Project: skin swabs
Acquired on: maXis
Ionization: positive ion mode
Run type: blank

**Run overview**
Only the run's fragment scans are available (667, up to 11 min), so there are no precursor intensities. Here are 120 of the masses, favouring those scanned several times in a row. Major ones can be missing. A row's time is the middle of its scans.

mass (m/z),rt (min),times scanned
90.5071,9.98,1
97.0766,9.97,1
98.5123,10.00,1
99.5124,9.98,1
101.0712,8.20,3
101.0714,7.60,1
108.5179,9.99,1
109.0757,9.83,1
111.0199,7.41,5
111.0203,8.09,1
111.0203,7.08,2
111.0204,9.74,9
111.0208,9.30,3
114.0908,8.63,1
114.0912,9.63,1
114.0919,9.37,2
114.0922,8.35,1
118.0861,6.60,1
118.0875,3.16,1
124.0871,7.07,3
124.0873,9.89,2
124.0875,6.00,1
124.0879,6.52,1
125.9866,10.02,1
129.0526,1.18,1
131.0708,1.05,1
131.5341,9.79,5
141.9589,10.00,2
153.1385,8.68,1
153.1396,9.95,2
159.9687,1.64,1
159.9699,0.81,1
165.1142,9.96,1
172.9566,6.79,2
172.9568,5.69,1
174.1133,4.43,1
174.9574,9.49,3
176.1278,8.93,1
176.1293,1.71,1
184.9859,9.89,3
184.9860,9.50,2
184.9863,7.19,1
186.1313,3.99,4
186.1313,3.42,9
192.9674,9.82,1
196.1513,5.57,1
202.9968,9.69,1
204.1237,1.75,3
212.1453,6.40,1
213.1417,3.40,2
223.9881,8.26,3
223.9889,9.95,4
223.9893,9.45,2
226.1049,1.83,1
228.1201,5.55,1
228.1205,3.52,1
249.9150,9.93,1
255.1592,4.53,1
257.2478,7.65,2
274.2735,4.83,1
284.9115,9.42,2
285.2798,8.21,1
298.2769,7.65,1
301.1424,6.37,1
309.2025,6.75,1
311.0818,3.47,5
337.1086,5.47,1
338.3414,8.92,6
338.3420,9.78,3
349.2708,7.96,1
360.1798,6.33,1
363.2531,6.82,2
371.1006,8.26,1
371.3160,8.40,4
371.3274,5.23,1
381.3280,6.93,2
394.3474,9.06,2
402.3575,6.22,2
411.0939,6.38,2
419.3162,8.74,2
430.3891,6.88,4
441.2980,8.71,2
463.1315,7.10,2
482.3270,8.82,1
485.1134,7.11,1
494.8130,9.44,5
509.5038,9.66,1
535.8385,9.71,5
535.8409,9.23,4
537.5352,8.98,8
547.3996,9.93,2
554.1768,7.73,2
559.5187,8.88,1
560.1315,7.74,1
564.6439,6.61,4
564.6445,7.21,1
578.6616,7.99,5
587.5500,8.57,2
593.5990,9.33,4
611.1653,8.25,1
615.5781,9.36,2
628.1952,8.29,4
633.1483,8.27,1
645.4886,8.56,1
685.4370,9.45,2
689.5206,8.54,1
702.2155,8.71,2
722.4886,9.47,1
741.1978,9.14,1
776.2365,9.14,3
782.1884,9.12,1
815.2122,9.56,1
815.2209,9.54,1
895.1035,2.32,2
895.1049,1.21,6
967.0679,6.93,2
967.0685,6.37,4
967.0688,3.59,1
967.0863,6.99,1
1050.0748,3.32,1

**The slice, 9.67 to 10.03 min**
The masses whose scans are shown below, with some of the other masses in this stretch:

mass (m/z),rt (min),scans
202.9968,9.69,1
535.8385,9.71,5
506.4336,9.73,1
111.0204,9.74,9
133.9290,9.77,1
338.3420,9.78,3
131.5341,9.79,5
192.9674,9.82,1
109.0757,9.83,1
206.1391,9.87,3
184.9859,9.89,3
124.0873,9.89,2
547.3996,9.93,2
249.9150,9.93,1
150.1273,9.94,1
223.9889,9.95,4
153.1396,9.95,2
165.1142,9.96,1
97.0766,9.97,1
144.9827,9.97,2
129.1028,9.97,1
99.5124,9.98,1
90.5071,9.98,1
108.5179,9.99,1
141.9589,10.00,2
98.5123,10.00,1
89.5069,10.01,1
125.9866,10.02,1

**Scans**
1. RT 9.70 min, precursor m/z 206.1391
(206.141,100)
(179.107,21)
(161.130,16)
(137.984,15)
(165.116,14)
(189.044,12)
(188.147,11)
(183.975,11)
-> Ion formula C9H20NO4+; adduct and structure open. A better scan would help confirm this.

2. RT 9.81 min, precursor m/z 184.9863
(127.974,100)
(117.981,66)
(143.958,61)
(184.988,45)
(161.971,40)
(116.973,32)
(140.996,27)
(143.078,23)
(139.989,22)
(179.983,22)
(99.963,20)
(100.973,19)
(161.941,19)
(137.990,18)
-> Reads as inorganic or metal-containing ion.

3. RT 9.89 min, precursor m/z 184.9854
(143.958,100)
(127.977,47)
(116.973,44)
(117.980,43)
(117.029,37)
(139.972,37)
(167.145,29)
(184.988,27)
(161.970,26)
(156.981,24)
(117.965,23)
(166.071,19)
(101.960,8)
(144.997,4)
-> Reads as inorganic or metal-containing ion. A better scan would help confirm this.

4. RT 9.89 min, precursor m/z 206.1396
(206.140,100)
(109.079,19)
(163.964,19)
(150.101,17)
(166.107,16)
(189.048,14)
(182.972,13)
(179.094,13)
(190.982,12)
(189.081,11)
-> Best ion formula, uncertain: C9H20NO4+. A better scan would help confirm this.

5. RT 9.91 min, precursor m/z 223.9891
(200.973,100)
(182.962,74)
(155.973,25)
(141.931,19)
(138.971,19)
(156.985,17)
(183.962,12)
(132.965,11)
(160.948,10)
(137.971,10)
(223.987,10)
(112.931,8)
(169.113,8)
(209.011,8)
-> Reads as inorganic or metal-containing ion. A better scan would help confirm this.

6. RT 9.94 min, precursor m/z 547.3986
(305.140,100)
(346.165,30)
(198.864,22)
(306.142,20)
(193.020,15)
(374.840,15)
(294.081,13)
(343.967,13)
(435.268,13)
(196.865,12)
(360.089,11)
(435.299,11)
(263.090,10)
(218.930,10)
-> Best ion formula, uncertain: C33H55O6+. Some main peaks are unassigned, so the spectrum may be mixed.

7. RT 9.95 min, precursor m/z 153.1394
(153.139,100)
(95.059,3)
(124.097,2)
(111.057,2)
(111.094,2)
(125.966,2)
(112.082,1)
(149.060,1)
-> Best ion formula, uncertain: C9H17N2+.

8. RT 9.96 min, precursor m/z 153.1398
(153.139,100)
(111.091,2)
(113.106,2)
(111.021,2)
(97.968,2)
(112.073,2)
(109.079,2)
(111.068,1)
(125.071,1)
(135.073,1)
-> Ion formula C9H17N2+; adduct and structure open. A better scan would help confirm this.

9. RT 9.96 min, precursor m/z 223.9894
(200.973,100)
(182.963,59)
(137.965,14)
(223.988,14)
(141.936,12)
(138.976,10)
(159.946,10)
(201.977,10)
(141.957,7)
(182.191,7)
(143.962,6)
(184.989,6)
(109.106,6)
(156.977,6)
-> Reads as inorganic or metal-containing ion. A better scan would help confirm this.

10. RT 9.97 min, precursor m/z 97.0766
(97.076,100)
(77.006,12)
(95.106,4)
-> Best ion formula, uncertain: C5H9N2+. May be an in-source fragment.

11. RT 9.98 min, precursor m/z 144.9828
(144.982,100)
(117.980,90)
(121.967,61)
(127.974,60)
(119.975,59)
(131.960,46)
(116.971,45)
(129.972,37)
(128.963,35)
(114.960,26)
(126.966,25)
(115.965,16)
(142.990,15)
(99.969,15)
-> Best ion formula, uncertain: C5H2N2NaS+. Some main peaks are unassigned, so the spectrum may be mixed.

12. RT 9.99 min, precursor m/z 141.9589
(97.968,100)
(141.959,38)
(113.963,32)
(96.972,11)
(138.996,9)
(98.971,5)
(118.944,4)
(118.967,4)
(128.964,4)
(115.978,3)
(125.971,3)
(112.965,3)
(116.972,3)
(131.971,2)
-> Reads as inorganic or metal-containing ion.

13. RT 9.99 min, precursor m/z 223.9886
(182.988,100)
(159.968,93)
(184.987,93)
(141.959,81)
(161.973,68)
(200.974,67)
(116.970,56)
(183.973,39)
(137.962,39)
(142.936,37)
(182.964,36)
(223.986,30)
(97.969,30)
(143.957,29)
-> Reads as inorganic or metal-containing ion.

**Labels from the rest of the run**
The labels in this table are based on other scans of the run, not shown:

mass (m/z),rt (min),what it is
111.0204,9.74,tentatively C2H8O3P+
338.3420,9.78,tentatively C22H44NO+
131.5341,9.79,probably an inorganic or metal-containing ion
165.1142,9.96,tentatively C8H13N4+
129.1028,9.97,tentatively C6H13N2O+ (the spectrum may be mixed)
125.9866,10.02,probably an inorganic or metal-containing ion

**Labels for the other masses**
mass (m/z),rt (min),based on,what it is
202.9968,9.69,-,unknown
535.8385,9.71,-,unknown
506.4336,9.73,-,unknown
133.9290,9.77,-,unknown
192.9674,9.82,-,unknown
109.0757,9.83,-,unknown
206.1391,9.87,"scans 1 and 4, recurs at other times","probably C9H20NO4+ (perhaps background, or a peak's tail)"
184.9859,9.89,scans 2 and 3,probably an inorganic or metal-containing ion
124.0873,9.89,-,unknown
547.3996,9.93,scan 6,tentatively C33H55O6+ (the spectrum may be mixed)
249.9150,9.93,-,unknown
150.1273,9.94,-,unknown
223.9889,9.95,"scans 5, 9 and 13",probably an inorganic or metal-containing ion
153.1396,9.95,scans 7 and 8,tentatively C9H17N2+
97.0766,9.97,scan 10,tentatively C5H9N2+
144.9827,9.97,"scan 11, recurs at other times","tentatively C5H2N2NaS+ (the spectrum may be mixed) (perhaps background, or a peak's tail)"
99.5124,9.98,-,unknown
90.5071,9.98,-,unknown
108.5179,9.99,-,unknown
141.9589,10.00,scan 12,probably an inorganic or metal-containing ion
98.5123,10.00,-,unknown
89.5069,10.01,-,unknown